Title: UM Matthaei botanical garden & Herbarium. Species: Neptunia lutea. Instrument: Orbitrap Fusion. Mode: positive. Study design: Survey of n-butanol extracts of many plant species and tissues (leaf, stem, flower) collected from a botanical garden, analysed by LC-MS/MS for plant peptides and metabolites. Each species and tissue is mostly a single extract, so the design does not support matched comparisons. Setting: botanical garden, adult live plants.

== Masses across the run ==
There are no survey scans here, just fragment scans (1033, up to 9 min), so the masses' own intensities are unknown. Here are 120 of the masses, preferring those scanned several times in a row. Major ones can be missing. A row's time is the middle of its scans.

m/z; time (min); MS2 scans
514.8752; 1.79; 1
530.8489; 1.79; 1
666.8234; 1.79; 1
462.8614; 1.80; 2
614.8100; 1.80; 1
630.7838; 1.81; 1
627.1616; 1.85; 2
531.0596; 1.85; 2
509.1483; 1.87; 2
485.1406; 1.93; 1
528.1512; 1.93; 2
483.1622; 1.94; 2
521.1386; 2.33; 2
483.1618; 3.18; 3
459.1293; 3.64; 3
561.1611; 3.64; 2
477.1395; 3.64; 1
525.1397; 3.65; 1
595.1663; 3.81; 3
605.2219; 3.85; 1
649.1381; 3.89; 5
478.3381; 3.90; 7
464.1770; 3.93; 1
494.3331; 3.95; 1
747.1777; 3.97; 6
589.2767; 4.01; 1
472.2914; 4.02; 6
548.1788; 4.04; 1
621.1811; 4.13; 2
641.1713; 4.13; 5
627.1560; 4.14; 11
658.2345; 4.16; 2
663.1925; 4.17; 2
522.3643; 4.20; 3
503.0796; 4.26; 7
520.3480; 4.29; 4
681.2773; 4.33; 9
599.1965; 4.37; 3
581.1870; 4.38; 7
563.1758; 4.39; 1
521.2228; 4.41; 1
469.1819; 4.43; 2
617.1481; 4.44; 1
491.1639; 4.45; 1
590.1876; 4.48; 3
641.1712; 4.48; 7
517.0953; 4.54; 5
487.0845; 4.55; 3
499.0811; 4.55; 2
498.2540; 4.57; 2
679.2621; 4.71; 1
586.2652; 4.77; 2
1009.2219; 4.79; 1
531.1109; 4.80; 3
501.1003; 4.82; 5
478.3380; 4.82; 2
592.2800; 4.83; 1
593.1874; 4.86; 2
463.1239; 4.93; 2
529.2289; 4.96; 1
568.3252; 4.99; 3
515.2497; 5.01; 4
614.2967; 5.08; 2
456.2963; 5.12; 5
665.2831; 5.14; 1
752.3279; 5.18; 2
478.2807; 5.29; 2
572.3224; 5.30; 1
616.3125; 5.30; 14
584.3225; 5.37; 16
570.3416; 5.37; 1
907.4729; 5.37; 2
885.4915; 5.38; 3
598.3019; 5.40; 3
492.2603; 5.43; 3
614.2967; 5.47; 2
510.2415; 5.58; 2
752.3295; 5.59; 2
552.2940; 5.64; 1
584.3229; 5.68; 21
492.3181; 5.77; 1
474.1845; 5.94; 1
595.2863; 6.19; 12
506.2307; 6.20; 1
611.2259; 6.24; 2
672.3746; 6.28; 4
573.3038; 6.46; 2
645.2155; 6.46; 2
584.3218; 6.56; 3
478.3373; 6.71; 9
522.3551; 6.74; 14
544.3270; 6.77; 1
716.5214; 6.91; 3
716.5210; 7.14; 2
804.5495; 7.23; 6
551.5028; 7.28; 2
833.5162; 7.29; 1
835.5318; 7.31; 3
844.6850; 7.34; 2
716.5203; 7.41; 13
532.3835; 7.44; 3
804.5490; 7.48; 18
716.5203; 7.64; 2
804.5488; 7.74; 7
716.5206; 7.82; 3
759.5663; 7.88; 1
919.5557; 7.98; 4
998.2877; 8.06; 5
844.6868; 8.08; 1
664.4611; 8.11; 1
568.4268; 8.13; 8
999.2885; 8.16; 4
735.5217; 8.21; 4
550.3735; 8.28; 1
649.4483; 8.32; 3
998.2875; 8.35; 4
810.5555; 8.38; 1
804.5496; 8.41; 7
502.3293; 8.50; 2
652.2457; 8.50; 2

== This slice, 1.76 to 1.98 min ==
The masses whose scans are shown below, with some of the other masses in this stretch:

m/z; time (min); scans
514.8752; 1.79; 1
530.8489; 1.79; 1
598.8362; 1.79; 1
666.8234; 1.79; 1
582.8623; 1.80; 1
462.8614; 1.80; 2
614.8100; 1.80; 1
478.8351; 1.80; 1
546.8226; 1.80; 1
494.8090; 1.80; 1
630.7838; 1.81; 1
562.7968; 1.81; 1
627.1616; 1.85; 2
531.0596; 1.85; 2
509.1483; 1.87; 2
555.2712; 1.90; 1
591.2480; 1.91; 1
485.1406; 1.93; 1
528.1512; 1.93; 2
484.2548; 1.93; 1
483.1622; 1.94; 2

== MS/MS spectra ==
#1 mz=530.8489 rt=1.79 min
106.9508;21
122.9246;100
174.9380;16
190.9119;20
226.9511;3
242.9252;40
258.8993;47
Reads as inorganic or metal-containing ion.

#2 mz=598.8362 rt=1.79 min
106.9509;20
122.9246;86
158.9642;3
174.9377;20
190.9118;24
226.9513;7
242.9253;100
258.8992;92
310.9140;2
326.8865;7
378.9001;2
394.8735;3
Reads as inorganic or metal-containing ion.

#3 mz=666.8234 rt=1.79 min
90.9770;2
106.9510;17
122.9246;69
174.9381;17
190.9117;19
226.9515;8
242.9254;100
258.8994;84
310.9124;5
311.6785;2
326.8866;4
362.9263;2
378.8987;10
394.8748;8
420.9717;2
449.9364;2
Reads as inorganic or metal-containing ion.

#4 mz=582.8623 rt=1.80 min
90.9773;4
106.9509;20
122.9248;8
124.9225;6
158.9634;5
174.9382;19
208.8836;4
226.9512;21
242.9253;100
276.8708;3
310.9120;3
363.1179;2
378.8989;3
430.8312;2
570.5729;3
Reads as inorganic or metal-containing ion.

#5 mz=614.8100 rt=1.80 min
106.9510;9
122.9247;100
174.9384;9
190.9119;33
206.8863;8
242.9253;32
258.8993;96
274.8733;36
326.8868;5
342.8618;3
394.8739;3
Reads as inorganic or metal-containing ion.

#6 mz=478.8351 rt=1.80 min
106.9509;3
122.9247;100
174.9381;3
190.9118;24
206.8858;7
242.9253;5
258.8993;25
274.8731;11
Reads as inorganic or metal-containing ion.

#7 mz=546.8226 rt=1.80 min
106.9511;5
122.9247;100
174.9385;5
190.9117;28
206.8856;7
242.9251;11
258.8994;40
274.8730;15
Reads as inorganic or metal-containing ion.

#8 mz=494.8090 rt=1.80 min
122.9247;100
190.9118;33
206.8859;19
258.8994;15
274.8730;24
Reads as inorganic or metal-containing ion.

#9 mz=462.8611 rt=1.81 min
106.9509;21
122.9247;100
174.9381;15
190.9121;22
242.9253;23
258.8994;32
Reads as inorganic or metal-containing ion.

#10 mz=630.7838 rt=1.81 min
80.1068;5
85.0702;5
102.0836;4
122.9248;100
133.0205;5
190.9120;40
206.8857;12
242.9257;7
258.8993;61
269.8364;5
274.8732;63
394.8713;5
Reads as inorganic or metal-containing ion.

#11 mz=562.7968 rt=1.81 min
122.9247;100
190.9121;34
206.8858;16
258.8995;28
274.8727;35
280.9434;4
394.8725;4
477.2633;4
Reads as inorganic or metal-containing ion.

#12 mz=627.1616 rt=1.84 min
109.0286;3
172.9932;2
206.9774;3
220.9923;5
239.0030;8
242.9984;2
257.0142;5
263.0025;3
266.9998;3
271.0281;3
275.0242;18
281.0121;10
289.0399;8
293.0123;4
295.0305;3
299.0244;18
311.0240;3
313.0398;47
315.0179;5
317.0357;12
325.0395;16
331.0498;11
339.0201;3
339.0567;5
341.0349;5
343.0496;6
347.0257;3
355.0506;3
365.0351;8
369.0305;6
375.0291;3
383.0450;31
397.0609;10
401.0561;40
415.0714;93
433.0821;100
Candidate ion formulas, none certain: C24H35O17S+, score 0.26.

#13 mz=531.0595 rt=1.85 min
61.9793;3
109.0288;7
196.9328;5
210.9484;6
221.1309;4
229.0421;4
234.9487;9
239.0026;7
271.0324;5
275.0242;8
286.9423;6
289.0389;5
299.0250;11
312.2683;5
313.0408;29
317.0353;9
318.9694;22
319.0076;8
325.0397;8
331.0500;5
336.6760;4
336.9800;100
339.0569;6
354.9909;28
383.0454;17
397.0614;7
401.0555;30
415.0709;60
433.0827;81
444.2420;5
Precursor loses H3PO4 to 433.0827. Fragments with one fitting formula: 109.0288 C6H5O2+.

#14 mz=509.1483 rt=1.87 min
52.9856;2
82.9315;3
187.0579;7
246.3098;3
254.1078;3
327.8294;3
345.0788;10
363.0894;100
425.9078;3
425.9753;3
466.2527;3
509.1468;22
C18H30NaO15+; most likely C18H30O15 as [M+Na]+. No structure assigned.

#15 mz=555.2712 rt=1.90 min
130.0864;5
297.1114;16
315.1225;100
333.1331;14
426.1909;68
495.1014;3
Candidate ion formulas, none certain: C30H39N2O8+, score 0.11.

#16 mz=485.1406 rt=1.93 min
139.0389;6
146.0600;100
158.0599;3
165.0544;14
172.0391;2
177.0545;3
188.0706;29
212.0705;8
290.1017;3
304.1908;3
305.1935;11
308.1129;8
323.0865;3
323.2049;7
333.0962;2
Candidate ion formulas, none certain: C21H29N2O7S2+, score 0.09.

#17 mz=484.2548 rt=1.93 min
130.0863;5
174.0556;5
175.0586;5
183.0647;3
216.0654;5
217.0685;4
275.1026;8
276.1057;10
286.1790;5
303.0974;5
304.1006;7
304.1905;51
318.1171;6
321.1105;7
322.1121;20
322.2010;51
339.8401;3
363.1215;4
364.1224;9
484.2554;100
C24H38NO9+; most likely C24H37NO9 as [M+H]+. No structure assigned. A better scan would help confirm this.

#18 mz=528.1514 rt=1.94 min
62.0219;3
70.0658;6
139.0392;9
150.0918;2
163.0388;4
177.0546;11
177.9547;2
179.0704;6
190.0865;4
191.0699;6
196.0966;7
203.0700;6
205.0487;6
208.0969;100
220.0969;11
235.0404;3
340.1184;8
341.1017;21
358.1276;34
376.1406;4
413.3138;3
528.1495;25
Fragment formulas: 358.1276 C19H20NO6+, 341.1017 C19H17O6+, 220.0969 C12H14NO3+, 208.0969 C11H14NO3+, 177.0546 C10H9O3+, 139.0392 C7H7O3+. C26H26NO11+; most likely C26H25NO11 as [M+H]+. No structure assigned.
Candidates for C26H25NO11 [M+H]+, with the chance of each: O=C(OC1Cc2c(O)cc(O)c(C3CCCN3)c2OC1c1cc(O)c(O)c(O)c1)c1cc(O)c(O)c(O)c1 (in silico) (0.15) | other (0.85)

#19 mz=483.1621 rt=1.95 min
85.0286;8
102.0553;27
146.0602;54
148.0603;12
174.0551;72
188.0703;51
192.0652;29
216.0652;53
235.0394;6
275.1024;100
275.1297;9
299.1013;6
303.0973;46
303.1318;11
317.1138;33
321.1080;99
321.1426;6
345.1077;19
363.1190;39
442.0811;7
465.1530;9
Assigned ions: 321.1080 C15H17N2O6+, 275.1024 C14H15N2O4+, 216.0652 C12H10NO3+, 188.0703 C11H10NO2+, 174.0551 C10H8NO2+, 146.0602 C9H8NO+. C21H27N2O11+; most likely C21H26N2O11 as [M+H]+. No structure assigned.

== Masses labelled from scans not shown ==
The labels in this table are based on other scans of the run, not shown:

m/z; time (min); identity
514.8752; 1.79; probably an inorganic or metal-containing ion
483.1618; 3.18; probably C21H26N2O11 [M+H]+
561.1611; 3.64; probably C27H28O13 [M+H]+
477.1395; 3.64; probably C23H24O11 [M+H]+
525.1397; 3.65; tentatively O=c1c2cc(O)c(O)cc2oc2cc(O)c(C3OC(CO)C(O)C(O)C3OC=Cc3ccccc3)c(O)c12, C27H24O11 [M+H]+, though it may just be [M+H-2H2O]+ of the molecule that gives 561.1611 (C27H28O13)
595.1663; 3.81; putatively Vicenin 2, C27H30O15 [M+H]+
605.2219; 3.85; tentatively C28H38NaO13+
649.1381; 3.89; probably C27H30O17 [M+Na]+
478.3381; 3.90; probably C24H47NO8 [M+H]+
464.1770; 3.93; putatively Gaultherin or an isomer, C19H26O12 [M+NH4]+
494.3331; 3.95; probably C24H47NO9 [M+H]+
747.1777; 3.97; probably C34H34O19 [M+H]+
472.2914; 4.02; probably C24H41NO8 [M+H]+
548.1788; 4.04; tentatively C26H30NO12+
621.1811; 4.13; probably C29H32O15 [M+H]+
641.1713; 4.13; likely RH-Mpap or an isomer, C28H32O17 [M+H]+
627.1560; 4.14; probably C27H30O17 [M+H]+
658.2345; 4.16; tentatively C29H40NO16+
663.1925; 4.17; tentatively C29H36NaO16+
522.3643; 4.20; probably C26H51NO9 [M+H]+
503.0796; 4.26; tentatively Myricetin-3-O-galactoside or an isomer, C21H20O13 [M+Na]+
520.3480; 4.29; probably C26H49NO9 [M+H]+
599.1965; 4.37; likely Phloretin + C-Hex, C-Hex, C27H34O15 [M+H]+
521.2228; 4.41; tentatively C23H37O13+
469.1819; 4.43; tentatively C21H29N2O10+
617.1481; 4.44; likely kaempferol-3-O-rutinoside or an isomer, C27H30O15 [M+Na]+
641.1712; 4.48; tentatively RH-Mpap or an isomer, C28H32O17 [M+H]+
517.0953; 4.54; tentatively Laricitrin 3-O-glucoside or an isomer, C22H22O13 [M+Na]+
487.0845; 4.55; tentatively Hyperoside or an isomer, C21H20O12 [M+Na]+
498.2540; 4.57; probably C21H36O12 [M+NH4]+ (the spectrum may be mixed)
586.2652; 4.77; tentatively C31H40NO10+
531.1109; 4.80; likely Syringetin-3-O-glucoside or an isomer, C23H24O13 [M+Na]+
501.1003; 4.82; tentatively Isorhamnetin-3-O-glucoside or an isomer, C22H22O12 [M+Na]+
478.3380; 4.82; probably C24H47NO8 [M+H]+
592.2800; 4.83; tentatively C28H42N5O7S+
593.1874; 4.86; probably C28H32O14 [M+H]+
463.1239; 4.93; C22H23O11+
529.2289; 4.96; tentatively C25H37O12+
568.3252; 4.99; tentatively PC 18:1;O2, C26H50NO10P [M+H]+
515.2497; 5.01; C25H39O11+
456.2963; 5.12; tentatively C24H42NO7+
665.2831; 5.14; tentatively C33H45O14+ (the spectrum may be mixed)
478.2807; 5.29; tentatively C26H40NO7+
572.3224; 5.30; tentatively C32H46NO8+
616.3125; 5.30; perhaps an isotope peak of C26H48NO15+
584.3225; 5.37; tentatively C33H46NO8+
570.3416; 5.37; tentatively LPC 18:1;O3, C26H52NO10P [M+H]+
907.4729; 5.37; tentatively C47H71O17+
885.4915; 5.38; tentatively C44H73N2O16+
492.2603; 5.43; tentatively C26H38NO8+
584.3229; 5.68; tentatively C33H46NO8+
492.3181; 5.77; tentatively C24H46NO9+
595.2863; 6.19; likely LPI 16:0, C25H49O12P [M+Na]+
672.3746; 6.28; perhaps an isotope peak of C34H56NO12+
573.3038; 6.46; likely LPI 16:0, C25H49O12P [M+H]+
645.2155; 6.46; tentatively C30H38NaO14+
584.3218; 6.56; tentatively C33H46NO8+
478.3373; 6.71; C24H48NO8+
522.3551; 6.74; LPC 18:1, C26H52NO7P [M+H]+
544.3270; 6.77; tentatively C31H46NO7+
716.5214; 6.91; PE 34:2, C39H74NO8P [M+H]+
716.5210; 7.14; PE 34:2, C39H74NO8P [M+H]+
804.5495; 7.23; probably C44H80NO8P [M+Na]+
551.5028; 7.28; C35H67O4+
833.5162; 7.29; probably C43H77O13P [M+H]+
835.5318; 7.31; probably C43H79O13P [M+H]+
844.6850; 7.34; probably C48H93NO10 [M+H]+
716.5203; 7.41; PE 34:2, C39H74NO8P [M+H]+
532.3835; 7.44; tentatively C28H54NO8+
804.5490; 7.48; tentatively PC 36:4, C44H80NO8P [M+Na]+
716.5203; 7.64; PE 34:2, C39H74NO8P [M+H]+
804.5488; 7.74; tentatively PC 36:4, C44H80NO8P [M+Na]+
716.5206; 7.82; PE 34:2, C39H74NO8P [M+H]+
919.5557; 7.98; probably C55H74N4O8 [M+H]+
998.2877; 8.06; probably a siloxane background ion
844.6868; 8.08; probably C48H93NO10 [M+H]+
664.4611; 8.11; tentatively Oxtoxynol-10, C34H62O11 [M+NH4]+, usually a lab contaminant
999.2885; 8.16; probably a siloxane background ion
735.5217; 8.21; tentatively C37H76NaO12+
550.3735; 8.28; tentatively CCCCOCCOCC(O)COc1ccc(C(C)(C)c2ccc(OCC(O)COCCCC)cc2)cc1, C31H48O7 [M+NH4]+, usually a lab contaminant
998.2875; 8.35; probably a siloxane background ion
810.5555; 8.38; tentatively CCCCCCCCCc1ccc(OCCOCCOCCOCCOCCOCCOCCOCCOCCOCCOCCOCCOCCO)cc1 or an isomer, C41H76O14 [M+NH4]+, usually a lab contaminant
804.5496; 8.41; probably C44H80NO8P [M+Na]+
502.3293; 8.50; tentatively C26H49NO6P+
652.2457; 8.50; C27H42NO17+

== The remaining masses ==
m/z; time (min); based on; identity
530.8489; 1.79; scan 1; probably an inorganic or metal-containing ion
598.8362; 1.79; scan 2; probably an inorganic or metal-containing ion
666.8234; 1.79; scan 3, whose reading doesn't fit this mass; unlabelled
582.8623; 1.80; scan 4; probably an inorganic or metal-containing ion
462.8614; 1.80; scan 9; probably an inorganic or metal-containing ion
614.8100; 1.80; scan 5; probably an inorganic or metal-containing ion
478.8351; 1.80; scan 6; probably an inorganic or metal-containing ion
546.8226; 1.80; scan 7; probably an inorganic or metal-containing ion
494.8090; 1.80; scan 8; probably an inorganic or metal-containing ion
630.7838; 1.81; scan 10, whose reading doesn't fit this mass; unlabelled
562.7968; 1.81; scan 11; probably an inorganic or metal-containing ion
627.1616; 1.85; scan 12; unlabelled
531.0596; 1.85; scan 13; unlabelled
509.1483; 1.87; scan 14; probably C18H30O15 [M+Na]+
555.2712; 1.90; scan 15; unlabelled
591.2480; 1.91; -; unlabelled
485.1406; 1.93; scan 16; unlabelled
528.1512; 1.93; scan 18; probably C26H25NO11 [M+H]+
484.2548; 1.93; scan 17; probably C24H37NO9 [M+H]+
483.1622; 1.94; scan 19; probably C21H26N2O11 [M+H]+
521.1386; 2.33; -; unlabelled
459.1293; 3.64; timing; probably [M+H-H2O]+ of the molecule that gives 477.1395 (C23H24O11)
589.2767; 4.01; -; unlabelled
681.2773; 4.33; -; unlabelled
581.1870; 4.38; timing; probably [M+H-H2O]+ of the molecule that gives 599.1965 (likely Phloretin + C-Hex, C-Hex)
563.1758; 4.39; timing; probably [M+H-2H2O]+ of the molecule that gives 599.1965 (likely Phloretin + C-Hex, C-Hex)
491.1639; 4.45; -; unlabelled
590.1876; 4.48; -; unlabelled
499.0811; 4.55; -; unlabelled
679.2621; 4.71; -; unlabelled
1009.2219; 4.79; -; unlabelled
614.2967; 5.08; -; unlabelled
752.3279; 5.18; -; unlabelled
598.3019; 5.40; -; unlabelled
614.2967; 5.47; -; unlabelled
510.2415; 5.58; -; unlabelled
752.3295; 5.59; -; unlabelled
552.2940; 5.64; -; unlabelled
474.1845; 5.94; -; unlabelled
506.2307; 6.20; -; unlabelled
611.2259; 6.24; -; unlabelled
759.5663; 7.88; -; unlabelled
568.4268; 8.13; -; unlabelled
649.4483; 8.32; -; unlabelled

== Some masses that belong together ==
- At 3.64 min, 2 masses probably come from one molecule, C23H24O11: 477.1395 [M+H]+ and 459.1293 [M+H-H2O]+.
- At 4.37 min, 3 masses probably come from one molecule, likely Phloretin + C-Hex, C-Hex (C27H34O15): 599.1965 [M+H]+, 581.1870 [M+H-H2O]+ and 563.1758 [M+H-2H2O]+.